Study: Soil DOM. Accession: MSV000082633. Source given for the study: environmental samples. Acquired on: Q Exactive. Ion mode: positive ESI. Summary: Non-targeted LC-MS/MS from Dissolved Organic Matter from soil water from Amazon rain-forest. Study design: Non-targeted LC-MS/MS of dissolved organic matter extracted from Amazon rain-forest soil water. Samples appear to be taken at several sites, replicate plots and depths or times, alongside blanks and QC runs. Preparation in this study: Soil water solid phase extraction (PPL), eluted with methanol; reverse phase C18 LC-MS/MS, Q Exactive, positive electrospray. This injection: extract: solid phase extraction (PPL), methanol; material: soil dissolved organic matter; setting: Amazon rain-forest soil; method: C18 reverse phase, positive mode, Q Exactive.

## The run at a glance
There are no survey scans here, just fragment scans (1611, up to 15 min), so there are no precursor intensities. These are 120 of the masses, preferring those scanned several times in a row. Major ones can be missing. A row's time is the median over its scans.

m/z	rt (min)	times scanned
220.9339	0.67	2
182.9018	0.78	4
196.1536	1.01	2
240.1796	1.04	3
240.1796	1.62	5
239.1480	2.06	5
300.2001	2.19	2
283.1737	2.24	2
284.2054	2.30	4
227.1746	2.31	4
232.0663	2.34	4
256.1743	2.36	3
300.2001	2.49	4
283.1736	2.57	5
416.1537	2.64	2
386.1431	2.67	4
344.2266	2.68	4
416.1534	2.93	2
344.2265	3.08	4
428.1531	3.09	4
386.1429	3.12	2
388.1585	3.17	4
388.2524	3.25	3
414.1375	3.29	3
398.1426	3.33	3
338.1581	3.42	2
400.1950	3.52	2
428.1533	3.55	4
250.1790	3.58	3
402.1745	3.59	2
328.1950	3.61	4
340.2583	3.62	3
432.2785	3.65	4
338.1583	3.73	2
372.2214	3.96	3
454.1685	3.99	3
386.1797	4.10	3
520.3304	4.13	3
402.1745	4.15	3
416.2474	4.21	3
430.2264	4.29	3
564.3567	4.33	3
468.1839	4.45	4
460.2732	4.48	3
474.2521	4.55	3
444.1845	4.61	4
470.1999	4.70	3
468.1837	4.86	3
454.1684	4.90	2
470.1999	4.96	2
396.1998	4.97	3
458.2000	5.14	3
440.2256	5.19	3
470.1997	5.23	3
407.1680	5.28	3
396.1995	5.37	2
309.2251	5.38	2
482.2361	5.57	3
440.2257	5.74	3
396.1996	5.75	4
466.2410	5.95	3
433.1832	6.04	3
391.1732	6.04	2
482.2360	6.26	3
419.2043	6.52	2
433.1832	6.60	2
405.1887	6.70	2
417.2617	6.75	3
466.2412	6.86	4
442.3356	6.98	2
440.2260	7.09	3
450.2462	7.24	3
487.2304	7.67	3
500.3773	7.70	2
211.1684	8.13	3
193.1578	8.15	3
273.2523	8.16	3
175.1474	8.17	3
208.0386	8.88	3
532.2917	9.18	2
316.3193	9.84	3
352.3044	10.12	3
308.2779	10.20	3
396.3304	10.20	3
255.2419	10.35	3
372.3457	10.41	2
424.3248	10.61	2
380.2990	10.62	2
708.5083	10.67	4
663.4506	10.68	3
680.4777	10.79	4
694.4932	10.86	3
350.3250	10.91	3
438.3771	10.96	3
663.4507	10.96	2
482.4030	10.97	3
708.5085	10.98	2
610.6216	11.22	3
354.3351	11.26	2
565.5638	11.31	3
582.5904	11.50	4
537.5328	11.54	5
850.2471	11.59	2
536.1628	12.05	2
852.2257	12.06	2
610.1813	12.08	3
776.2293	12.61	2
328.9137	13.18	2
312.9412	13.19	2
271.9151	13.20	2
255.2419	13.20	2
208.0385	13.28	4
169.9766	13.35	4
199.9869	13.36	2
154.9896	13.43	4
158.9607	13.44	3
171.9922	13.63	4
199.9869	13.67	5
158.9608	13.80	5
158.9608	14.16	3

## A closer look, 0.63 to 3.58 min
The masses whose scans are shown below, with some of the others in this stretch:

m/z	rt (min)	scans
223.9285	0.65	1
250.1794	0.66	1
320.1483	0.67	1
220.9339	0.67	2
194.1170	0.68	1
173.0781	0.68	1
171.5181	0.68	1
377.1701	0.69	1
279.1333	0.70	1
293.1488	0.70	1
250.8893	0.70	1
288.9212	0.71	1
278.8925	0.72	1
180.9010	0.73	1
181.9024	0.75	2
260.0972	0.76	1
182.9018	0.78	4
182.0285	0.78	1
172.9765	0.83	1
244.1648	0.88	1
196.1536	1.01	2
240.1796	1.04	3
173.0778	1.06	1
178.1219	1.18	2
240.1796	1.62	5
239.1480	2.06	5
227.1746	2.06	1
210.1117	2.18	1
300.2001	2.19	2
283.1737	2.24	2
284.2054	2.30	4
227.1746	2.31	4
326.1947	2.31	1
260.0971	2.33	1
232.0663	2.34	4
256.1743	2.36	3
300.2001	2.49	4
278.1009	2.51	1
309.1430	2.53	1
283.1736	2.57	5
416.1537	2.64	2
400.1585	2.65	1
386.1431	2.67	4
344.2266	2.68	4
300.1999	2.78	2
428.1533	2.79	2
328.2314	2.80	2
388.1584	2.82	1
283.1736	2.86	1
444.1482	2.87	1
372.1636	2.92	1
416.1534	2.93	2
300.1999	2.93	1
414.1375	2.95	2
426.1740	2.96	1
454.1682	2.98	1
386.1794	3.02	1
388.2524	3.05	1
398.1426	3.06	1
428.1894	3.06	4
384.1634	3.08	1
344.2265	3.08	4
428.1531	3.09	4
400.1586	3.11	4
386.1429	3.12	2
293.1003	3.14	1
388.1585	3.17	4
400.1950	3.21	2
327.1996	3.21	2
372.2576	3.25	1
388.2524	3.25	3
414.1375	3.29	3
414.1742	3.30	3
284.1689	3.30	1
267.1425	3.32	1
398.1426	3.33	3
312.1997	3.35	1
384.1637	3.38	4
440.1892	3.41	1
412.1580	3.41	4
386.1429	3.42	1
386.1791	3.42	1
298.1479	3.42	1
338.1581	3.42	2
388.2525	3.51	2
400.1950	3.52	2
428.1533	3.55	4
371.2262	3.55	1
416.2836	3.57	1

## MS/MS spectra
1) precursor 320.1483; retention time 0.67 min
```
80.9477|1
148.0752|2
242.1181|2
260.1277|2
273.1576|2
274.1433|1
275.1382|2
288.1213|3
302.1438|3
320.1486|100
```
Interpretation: Best ion formula, uncertain: C17H22NO5+.

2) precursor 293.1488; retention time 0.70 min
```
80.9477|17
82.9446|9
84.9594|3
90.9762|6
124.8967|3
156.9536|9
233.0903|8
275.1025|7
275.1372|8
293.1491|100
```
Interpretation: Mass differences fit H2O to 275.1372. No confident formula. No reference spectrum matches.

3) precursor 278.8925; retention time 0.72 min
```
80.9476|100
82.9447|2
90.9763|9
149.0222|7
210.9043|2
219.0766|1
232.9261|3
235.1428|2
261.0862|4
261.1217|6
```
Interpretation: Likely inorganic or metal-containing ion. (p = 0.80)

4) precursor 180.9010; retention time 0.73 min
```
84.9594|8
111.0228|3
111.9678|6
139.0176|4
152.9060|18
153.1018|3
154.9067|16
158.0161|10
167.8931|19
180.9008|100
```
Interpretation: Likely inorganic or metal-containing ion. (p = 0.80)

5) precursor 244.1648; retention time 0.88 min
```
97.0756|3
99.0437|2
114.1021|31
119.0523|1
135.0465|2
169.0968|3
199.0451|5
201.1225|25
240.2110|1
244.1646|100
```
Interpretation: Tentative formulas, best first: C11H22N3O3+ 0.51. If right, neutral C11H21N3O3, [M+H]+. If C11H22N3O3+: assigned product ions: 201.1225 C9H17N2O3+, 169.0968 C8H13N2O2+, 114.1021 C5H12N3+, 99.0437 C5H7O2+, 97.0756 C5H9N2+. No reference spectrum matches.

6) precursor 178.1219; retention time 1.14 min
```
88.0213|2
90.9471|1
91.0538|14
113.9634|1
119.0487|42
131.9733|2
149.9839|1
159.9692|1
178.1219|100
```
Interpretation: The ion is C11H16NO+. (p = 1.00).
Possible structures for C11H16NO [M]+ (probability): [(E)-2-(4-hydroxyphenyl)ethenyl]-trimethylazanium, C[N+](C)(C)C=Cc1ccc(O)cc1, p=12%; trimethyl(phenacyl)azanium, C[N+](C)(C)CC(=O)c1ccccc1, p=10%; trimethyl-(4-methylbenzoyl)azanium, Cc1ccc(C(=O)[N+](C)(C)C)cc1, p=6%; (2-formylphenyl)methyl-trimethylazanium, C[N+](C)(C)Cc1ccccc1C=O, p=5%; not listed, p=67%
Fragment ions: 91.0538 C7H7+; 119.0487 C8H7O+; 178.1219 precursor

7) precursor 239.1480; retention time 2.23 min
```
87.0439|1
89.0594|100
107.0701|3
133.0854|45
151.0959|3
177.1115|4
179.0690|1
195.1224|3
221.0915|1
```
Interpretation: The ion is C10H23O6+. (p = 1.00). Class: Organooxygen compounds. Possibly formed in the source.
Fragment ions: 89.0594 C4H9O2+; 133.0854 C6H13O3+; 177.1115 C8H17O4+

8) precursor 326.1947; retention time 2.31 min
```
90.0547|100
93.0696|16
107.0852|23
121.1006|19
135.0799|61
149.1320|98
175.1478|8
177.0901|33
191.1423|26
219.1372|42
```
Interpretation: The ion is C17H28NO5+. (p = 1.00). Class: Carboxylic acids and derivatives.
Fragment ions: 90.0547 C3H8NO2+; 93.0696 C7H9+; 107.0852 C8H11+; 121.1006 C9H13+; 135.0799 C9H11O+; 149.1320 C11H17+; 175.1478 C13H19+; 177.0901 C11H13O2+; 191.1423 C13H19O+; 219.1372 C14H19O2+

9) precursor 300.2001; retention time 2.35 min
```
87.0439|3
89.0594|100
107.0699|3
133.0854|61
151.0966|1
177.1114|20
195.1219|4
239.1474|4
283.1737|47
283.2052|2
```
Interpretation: Best structure, with high confidence: Hexaethylene glycol, OCCOCCOCCOCCOCCOCCO (C12H26O7, [M+NH4]+). (p = 0.95). Class: Organooxygen compounds.
Possible structures for C12H26O7 [M+NH4]+ (probability): Hexaethylene glycol, OCCOCCOCCOCCOCCOCCO, p=95%; not listed, p=5%
Fragment ions: 89.0594 C4H9O2+ (piece *CCOCCO); 133.0854 C6H13O3+ (piece *CCOCCOCCO); 195.1219 C8H19O5+ (piece *OCCOCCOCCOCCO); 239.1474 C10H23O6+ (piece *OCCOCCOCCOCCOCCO); 283.1737 C12H27O7+

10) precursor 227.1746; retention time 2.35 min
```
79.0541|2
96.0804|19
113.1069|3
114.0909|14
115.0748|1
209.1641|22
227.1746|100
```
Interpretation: The ion is C12H23N2O2+. (p = 0.99).
Fragment ions: 79.0541 C6H7+; 96.0804 C6H10N+; 113.1069 C6H13N2+; 114.0909 C6H12NO+; 209.1641 C12H21N2O+; 227.1746 precursor

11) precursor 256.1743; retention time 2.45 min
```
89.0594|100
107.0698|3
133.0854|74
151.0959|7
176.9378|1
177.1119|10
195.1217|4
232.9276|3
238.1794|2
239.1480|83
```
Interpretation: Best structure, with high confidence: pentaethylene glycol, OCCOCCOCCOCCOCCO (C10H22O6, [M+NH4]+). (p = 0.91). Class: Organooxygen compounds.
Possible structures for C10H22O6 [M+NH4]+ (probability): pentaethylene glycol, OCCOCCOCCOCCOCCO, p=91%; not listed, p=9%
Fragment ions: 89.0594 C4H9O2+ (piece *CCOCCO); 133.0854 C6H13O3+ (piece *CCOCCOCCO); 151.0959 C6H15O4+ (piece *OCCOCCOCCO); 177.1119 C8H17O4+ (piece *CCOCCOCCOCCO); 239.1480 C10H23O6+

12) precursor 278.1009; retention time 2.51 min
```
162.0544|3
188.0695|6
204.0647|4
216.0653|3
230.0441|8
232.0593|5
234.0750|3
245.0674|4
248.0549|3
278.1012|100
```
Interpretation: C14H16NO5+; most likely C14H15NO5 as [M+H]+. No structure assigned. (p = 0.94).
Fragment ions: 162.0544 C9H8NO2+; 188.0695 C11H10NO2+; 204.0647 C11H10NO3+; 216.0653 C12H10NO3+; 230.0441 C12H8NO4+; 232.0593 C12H10NO4+; 234.0750 C12H12NO4+; 245.0674 C13H11NO4+•; 248.0549 C12H10NO5+; 278.1012 precursor

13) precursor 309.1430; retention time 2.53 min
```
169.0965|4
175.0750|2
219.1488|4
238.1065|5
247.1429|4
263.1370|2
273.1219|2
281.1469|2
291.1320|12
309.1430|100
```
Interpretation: Best ion formula, uncertain: C15H21N2O5+. (p = 0.66).
Fragment ions: 169.0965 C8H13N2O2+; 175.0750 C11H11O2+; 219.1488 C13H19N2O+; 238.1065 C12H16NO4+; 247.1429 C14H19N2O2+; 263.1370 C14H19N2O3+; 273.1219 C15H17N2O3+; 291.1320 C15H19N2O4+; 309.1430 precursor

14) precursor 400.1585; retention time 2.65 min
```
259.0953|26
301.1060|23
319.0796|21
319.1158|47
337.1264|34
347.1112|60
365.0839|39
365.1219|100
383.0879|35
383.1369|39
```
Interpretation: C18H26NO9+; most likely C18H22O9 as [M+NH4]+. No structure assigned. (p = 0.92).
Fragment ions: 259.0953 C15H15O4+; 301.1060 C17H17O5+; 319.0796 C16H15O7+; 319.1158 C17H19O6+; 337.1264 C17H21O7+; 347.1112 C18H19O7+; 365.1219 C18H21O8+

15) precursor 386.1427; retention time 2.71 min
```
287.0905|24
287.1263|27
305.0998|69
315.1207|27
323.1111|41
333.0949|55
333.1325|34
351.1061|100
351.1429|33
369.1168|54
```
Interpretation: C17H24NO9+; most likely C17H20O9 as [M+NH4]+. No structure assigned. (p = 0.92).
Fragment ions: 287.0905 C16H15O5+; 305.0998 C16H17O6+; 323.1111 C16H19O7+; 333.0949 C17H17O7+; 351.1061 C17H19O8+; 369.1168 C17H21O9+

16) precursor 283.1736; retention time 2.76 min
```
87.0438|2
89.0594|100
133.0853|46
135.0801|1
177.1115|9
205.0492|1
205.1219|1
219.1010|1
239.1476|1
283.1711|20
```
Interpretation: This mass peaks at the same time as that of scan 9, and the two masses fit one molecule, C12H26O7, as [M+NH4]+ there and [M+H]+ here. [M+H]+ of Hexaethylene glycol (C12H26O7); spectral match. OCCOCCOCCOCCOCCOCCO. Compound class: Organic oxygen compounds / Organooxygen compounds.
Fragment ions: 87.0438 C4H7O2+; 89.0594 C4H9O2+ (piece *CCOCCO); 133.0853 C6H13O3+ (piece *CCOCCOCCO); 177.1115 C8H17O4+ (piece *CCOCCOCCOCCO); 239.1476 C10H23O6+; 283.1711 precursor

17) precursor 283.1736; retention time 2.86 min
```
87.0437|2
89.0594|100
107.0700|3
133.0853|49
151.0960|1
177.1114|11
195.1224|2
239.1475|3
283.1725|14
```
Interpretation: Level 2: Hexaethylene glycol | C12H26O7 | [M+H]+ | OCCOCCOCCOCCOCCOCCO. Belongs to Organic oxygen compounds / Organooxygen compounds.
Fragment ions: 87.0437 C4H7O2+; 89.0594 C4H9O2+ (piece *CCOCCO); 133.0853 C6H13O3+ (piece *CCOCCOCCO); 151.0960 C6H15O4+ (piece *OCCOCCOCCO); 177.1114 C8H17O4+ (piece *CCOCCOCCOCCO); 195.1224 C8H19O5+ (piece *OCCOCCOCCOCCO); 239.1475 C10H23O6+; 283.1725 precursor

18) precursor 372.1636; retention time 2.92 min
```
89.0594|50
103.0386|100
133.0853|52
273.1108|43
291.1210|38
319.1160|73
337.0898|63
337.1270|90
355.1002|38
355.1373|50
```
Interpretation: The ion is C17H26NO8+. (p = 1.00).
Fragment ions: 89.0594 C4H9O2+; 103.0386 C4H7O3+; 133.0853 C6H13O3+; 273.1108 C16H17O4+; 291.1210 C16H19O5+; 319.1160 C17H19O6+; 337.1270 C17H21O7+; 355.1373 C17H23O8+

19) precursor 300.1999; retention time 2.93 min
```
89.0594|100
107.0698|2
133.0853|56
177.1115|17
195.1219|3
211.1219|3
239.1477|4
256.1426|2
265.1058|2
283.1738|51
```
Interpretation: Elutes with scan 17, and the two masses fit one molecule, C12H26O7, as [M+H]+ there and [M+NH4]+ here. Best structure, with high confidence: Hexaethylene glycol, OCCOCCOCCOCCOCCOCCO (C12H26O7, [M+NH4]+). (p = 0.95). Class: Organooxygen compounds.
Possible structures for C12H26O7 [M+NH4]+ (probability): Hexaethylene glycol, OCCOCCOCCOCCOCCOCCO, p=95%; not listed, p=5%
Fragment ions: 89.0594 C4H9O2+ (piece *CCOCCO); 133.0853 C6H13O3+ (piece *CCOCCOCCO); 283.1738 C12H27O7+

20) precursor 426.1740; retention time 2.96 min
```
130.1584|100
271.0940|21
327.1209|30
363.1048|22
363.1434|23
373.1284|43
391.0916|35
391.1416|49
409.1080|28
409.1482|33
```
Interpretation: The ion is C20H28NO9+. (p = 0.98).
Fragment ions: 327.1209 C19H19O5+; 363.1048 C18H19O8+; 363.1434 C19H23O7+; 409.1482 C20H25O9+

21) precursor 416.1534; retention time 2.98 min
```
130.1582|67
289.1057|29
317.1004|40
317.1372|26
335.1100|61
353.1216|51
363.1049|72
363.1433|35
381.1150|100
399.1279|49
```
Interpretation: The ion is C18H26NO10+. (p = 0.99).
Fragment ions: 289.1057 C16H17O5+; 317.1004 C17H17O6+; 335.1100 C17H19O7+; 353.1216 C17H21O8+; 363.1049 C18H19O8+; 381.1150 C18H21O9+; 399.1279 C18H23O10+

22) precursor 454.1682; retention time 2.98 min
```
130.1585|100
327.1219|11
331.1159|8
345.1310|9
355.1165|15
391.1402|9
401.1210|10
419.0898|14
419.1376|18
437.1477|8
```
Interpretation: Best ion formula, uncertain: C21H28NO10+. (p = 0.81).
Fragment ions: 327.1219 C19H19O5+; 331.1159 C18H19O6+; 345.1310 C19H21O6+; 355.1165 C20H19O6+; 401.1210 C21H21O8+

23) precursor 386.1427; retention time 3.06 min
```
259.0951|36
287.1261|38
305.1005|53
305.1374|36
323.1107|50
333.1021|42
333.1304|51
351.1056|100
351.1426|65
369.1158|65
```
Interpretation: C17H24NO9+; most likely C17H20O9 as [M+NH4]+. No structure assigned. (p = 0.94).
Fragment ions: 259.0951 C15H15O4+; 305.1005 C16H17O6+; 323.1107 C16H19O7+; 351.1056 C17H19O8+; 369.1158 C17H21O9+

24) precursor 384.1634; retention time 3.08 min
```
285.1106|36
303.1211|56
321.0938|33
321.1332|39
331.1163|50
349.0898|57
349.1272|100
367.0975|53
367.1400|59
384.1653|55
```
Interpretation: C18H26NO8+; most likely C18H22O8 as [M+NH4]+. No structure assigned. (p = 0.97).
Fragment ions: 285.1106 C17H17O4+; 303.1211 C17H19O5+; 331.1163 C18H19O6+; 349.1272 C18H21O7+; 384.1653 precursor

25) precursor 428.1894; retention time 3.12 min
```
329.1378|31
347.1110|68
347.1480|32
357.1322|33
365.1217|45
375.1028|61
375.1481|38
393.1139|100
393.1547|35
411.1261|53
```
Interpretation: C20H30NO9+; most likely C20H26O9 as [M+NH4]+. No structure assigned. Some main peaks are unassigned, so the spectrum may be mixed.

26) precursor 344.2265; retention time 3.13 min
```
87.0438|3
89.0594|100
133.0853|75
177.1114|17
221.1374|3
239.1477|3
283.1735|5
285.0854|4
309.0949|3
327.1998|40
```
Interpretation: Best structure, with high confidence: heptaethylene glycol, OCCOCCOCCOCCOCCOCCOCCO (C14H30O8, [M+NH4]+). (p = 0.96). Class: Organooxygen compounds.
Possible structures for C14H30O8 [M+NH4]+ (probability): heptaethylene glycol, OCCOCCOCCOCCOCCOCCOCCO, p=96%; not listed, p=4%
Fragment ions: 89.0594 C4H9O2+ (piece *CCOCCO); 133.0853 C6H13O3+ (piece *CCOCCOCCO); 177.1114 C8H17O4+ (piece *CCOCCOCCOCCO); 283.1735 C12H27O7+ (piece *OCCOCCOCCOCCOCCOCCO); 327.1998 C14H31O8+

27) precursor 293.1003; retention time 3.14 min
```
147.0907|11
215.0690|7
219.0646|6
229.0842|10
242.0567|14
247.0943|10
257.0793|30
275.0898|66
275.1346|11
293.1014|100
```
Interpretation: C15H17O6+; most likely C15H16O6 as [M+H]+. No structure assigned. (p = 0.87).
Possible structures for C15H16O6 [M+H]+ (probability): Altenuene, COc1cc(O)c2c(c1)C1=CC(O)C(O)CC1(C)OC2=O, p=32%; not listed, p=68%
Fragment ions: 215.0690 C13H11O3+; 219.0646 C12H11O4+; 229.0842 C14H13O3+; 242.0567 C14H10O4+•; 257.0793 C15H13O4+; 275.0898 C15H15O5+; 293.1014 precursor

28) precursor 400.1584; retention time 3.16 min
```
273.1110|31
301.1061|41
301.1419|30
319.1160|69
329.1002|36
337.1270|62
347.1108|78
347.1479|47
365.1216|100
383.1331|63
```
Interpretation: C18H26NO9+; most likely C18H22O9 as [M+NH4]+. No structure assigned. (p = 0.97).
Fragment ions: 273.1110 C16H17O4+; 301.1061 C17H17O5+; 319.1160 C17H19O6+; 329.1002 C18H17O6+; 337.1270 C17H21O7+; 347.1108 C18H19O7+; 365.1216 C18H21O8+; 383.1331 C18H23O9+

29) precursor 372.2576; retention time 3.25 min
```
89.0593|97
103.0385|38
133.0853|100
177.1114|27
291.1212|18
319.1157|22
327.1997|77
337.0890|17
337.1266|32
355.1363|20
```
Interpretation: C16H38NO8+; most likely C16H34O8 as [M+NH4]+. No structure assigned. (p = 0.91). Class: Organooxygen compounds.
Possible structures for C16H34O8 [M+NH4]+ (probability): CCOCCOCCOCCOCCOCCOCCOCCO, p=20%; not listed, p=80%
Fragment ions: 89.0593 C4H9O2+; 103.0385 C4H7O3+; 133.0853 C6H13O3+; 177.1114 C8H17O4+; 327.1997 C14H31O8+

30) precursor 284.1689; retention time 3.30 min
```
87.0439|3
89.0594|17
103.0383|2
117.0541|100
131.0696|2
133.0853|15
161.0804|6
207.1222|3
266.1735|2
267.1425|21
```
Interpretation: Tentatively COC(=O)COCCOCCOCCOCCO (C11H22O7, [M+NH4]+). (p = 0.69). Class: Carboxylic acids and derivatives.
Possible structures for C11H22O7 [M+NH4]+ (probability): COC(=O)COCCOCCOCCOCCO, p=69%; not listed, p=31%
Fragment ions: 89.0594 C4H9O2+; 117.0541 C5H9O3+; 133.0853 C6H13O3+; 267.1425 C11H23O7+

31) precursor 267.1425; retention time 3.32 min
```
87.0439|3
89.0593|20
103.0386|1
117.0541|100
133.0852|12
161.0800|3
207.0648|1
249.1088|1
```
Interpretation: Elutes with scan 30, and the two masses fit one molecule, C11H22O7, as [M+NH4]+ there and [M+H]+ here. That would make the ion C11H23O7+.
Fragment ions: 89.0593 C4H9O2+; 117.0541 C5H9O3+; 133.0852 C6H13O3+

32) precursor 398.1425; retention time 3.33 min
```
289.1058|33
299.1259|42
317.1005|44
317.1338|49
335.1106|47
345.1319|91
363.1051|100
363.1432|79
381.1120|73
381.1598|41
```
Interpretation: The ion is C18H24NO9+. (p = 0.95).
Fragment ions: 289.1058 C16H17O5+; 317.1005 C17H17O6+; 335.1106 C17H19O7+; 363.1051 C18H19O8+

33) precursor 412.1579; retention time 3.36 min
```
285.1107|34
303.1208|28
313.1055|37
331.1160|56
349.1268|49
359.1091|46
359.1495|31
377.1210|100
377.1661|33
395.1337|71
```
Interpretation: C19H26NO9+; most likely C19H22O9 as [M+NH4]+. No structure assigned. (p = 0.92).
Fragment ions: 285.1107 C17H17O4+; 303.1208 C17H19O5+; 313.1055 C18H17O5+; 331.1160 C18H19O6+; 349.1268 C18H21O7+; 377.1210 C19H21O8+

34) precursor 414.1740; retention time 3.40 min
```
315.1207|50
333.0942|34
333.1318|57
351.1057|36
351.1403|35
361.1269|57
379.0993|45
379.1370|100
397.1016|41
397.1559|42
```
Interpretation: C19H28NO9+; most likely C19H24O9 as [M+NH4]+. No structure assigned. (p = 0.97).
Fragment ions: 315.1207 C18H19O5+; 333.1318 C18H21O6+; 351.1057 C17H19O8+; 361.1269 C19H21O7+; 379.1370 C19H23O8+

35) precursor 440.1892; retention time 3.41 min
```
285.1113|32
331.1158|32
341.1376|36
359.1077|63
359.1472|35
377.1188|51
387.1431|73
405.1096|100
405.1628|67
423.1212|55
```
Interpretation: C21H30NO9+; most likely C21H26O9 as [M+NH4]+. No structure assigned.

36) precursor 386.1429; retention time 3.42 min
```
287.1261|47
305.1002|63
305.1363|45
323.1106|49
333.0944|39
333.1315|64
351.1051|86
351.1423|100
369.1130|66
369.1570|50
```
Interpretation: C17H24NO9+; most likely C17H20O9 as [M+NH4]+. No structure assigned. (p = 0.94).
Fragment ions: 305.1002 C16H17O6+; 323.1106 C16H19O7+; 333.0944 C17H17O7+; 351.1051 C17H19O8+

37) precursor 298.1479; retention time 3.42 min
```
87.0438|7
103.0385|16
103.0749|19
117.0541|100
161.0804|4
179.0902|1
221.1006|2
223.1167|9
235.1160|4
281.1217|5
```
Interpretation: Tentatively COC(=O)COCCOCCOCCOCC(=O)O (C11H20O8, [M+NH4]+). (p = 0.57). Class: Carboxylic acids and derivatives.
Possible structures for C11H20O8 [M+NH4]+ (probability): COC(=O)COCCOCCOCCOCC(=O)O, p=57%; not listed, p=43%
Fragment ions: 87.0438 C4H7O2+; 103.0385 C4H7O3+; 103.0749 C5H11O2+; 117.0541 C5H9O3+; 161.0804 C7H13O4+; 223.1167 C9H19O6+; 281.1217 C11H21O8+

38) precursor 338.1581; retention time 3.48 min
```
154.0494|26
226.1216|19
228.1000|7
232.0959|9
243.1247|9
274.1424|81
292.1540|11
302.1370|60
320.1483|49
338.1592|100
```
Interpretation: C17H24NO6+; most likely C17H23NO6 as [M+H]+. No structure assigned. (p = 0.98).
Fragment ions: 154.0494 C7H8NO3+; 226.1216 C15H16NO+; 228.1000 C14H14NO2+; 232.0959 C13H14NO3+; 243.1247 C15H17NO2+•; 274.1424 C16H20NO3+; 292.1540 C16H22NO4+; 302.1370 C17H20NO4+; 320.1483 C17H22NO5+; 338.1592 precursor

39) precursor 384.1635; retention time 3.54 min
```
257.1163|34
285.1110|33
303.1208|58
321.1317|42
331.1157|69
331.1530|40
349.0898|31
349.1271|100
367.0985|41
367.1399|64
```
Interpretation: C18H26NO8+; most likely C18H22O8 as [M+NH4]+. No structure assigned. (p = 0.95).
Fragment ions: 257.1163 C16H17O3+; 285.1110 C17H17O4+; 303.1208 C17H19O5+; 321.1317 C17H21O6+; 331.1157 C18H19O6+; 349.1271 C18H21O7+

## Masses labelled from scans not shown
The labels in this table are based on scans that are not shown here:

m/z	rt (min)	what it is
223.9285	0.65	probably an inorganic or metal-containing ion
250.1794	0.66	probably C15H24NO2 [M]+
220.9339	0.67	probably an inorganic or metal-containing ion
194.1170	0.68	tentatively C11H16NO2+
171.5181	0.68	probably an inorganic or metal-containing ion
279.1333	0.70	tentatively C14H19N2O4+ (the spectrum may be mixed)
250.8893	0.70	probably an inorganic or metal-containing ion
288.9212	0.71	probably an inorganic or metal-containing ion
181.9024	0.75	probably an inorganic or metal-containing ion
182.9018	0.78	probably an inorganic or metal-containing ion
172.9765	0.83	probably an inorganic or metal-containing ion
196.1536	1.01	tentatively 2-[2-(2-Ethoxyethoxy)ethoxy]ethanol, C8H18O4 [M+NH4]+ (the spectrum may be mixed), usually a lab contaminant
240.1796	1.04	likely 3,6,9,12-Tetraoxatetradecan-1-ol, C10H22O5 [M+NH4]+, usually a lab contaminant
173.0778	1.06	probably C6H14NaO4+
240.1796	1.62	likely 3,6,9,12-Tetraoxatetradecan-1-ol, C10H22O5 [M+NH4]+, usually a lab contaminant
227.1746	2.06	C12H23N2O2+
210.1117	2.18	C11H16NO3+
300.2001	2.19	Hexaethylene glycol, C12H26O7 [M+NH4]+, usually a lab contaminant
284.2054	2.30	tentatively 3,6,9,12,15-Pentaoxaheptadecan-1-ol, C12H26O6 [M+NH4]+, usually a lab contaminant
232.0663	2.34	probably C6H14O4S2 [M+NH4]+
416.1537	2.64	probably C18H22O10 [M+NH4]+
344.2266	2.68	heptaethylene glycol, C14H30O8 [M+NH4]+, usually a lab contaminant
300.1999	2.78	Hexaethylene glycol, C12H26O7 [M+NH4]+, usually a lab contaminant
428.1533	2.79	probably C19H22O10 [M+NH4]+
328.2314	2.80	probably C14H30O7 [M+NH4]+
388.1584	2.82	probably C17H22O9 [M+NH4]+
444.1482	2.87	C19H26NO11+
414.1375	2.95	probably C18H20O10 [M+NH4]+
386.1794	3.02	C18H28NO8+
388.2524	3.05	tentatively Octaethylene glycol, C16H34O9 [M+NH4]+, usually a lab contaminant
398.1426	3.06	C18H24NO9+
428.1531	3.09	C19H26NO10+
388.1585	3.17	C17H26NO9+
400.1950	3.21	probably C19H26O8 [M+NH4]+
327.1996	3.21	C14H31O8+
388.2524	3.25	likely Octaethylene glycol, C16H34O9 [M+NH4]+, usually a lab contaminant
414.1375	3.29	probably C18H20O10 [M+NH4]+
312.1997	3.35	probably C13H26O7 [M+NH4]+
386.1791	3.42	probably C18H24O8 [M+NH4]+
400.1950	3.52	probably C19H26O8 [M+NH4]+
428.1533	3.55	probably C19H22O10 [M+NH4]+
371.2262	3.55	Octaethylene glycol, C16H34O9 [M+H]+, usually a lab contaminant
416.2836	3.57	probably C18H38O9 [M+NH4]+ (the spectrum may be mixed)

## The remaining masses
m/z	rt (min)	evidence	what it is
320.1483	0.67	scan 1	tentatively C17H22NO5+
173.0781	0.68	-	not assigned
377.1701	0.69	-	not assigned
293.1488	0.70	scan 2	not assigned
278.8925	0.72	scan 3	probably an inorganic or metal-containing ion
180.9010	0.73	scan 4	probably an inorganic or metal-containing ion
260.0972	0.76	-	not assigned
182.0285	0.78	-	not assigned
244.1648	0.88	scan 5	not assigned
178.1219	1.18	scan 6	C11H16NO+
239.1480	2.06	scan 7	C10H23O6+
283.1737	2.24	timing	probably [M+H]+ of the molecule that gives 300.2001 (Hexaethylene glycol), usually a lab contaminant
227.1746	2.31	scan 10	C12H23N2O2+
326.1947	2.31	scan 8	C17H28NO5+
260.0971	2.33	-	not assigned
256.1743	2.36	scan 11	pentaethylene glycol, C10H22O6 [M+NH4]+, usually a lab contaminant
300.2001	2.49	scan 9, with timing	probably [M+NH4]+ of the molecule that gives 283.1736 (putatively Hexaethylene glycol), usually a lab contaminant
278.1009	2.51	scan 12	probably C14H15NO5 [M+H]+
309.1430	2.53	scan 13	tentatively C15H21N2O5+
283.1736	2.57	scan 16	putatively Hexaethylene glycol, C12H26O7 [M+H]+, usually a lab contaminant
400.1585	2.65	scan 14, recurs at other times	probably C18H22O9 [M+NH4]+ (perhaps background, or a peak's tail)
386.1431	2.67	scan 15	probably C17H20O9 [M+NH4]+
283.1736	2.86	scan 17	putatively Hexaethylene glycol, C12H26O7 [M+H]+, usually a lab contaminant
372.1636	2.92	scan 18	C17H26NO8+
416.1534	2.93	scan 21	C18H26NO10+
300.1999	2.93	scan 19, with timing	probably [M+NH4]+ of the molecule that gives 283.1736 (putatively Hexaethylene glycol), usually a lab contaminant
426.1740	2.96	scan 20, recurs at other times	C20H28NO9+ (perhaps background, or a peak's tail)
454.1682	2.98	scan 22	tentatively C21H28NO10+
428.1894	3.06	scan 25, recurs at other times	probably C20H26O9 [M+NH4]+ (the spectrum may be mixed) (perhaps background, or a peak's tail)
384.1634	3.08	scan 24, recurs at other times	probably C18H22O8 [M+NH4]+ (perhaps background, or a peak's tail)
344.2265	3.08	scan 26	heptaethylene glycol, C14H30O8 [M+NH4]+, usually a lab contaminant
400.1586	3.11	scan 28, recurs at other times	probably C18H22O9 [M+NH4]+ (perhaps background, or a peak's tail)
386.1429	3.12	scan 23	probably C17H20O9 [M+NH4]+
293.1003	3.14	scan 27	probably C15H16O6 [M+H]+
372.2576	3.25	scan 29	probably C16H34O8 [M+NH4]+
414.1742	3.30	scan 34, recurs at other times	probably C19H24O9 [M+NH4]+ (perhaps background, or a peak's tail)
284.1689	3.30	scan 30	tentatively COC(=O)COCCOCCOCCOCCO, C11H22O7 [M+NH4]+, usually a lab contaminant
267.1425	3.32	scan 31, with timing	probably [M+H]+ of the molecule that gives 284.1689 (tentatively COC(=O)COCCOCCOCCOCCO), usually a lab contaminant
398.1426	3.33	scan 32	C18H24NO9+
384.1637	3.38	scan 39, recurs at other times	probably C18H22O8 [M+NH4]+ (perhaps background, or a peak's tail)
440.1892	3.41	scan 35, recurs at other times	probably C21H26O9 [M+NH4]+ (perhaps background, or a peak's tail)
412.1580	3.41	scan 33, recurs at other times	probably C19H22O9 [M+NH4]+ (perhaps background, or a peak's tail)
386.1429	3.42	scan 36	probably C17H20O9 [M+NH4]+
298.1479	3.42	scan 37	tentatively COC(=O)COCCOCCOCCOCC(=O)O, C11H20O8 [M+NH4]+, usually a lab contaminant
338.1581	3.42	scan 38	probably C17H23NO6 [M+H]+
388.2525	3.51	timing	probably [M+NH4]+ of the molecule that gives 371.2262 (Octaethylene glycol), usually a lab contaminant

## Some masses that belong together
- At 2.19 min, 2 masses probably come from one molecule, Hexaethylene glycol (C12H26O7), usually a lab contaminant: 300.2001 [M+NH4]+ and 283.1737 [M+H]+.
- At 2.57 min, 2 masses probably come from one molecule, putatively Hexaethylene glycol (C12H26O7), usually a lab contaminant: 283.1736 [M+H]+ and 300.2001 [M+NH4]+.
- At 2.86 min, 2 masses probably come from one molecule, putatively Hexaethylene glycol (C12H26O7), usually a lab contaminant: 283.1736 [M+H]+ and 300.1999 [M+NH4]+.
- At 3.30 min, 2 masses probably come from one molecule, tentatively COC(=O)COCCOCCOCCOCCO (C11H22O7), usually a lab contaminant: 284.1689 [M+NH4]+ and 267.1425 [M+H]+.
- At 3.55 min, 2 masses probably come from one molecule, Octaethylene glycol (C16H34O9), usually a lab contaminant: 371.2262 [M+H]+ and 388.2525 [M+NH4]+.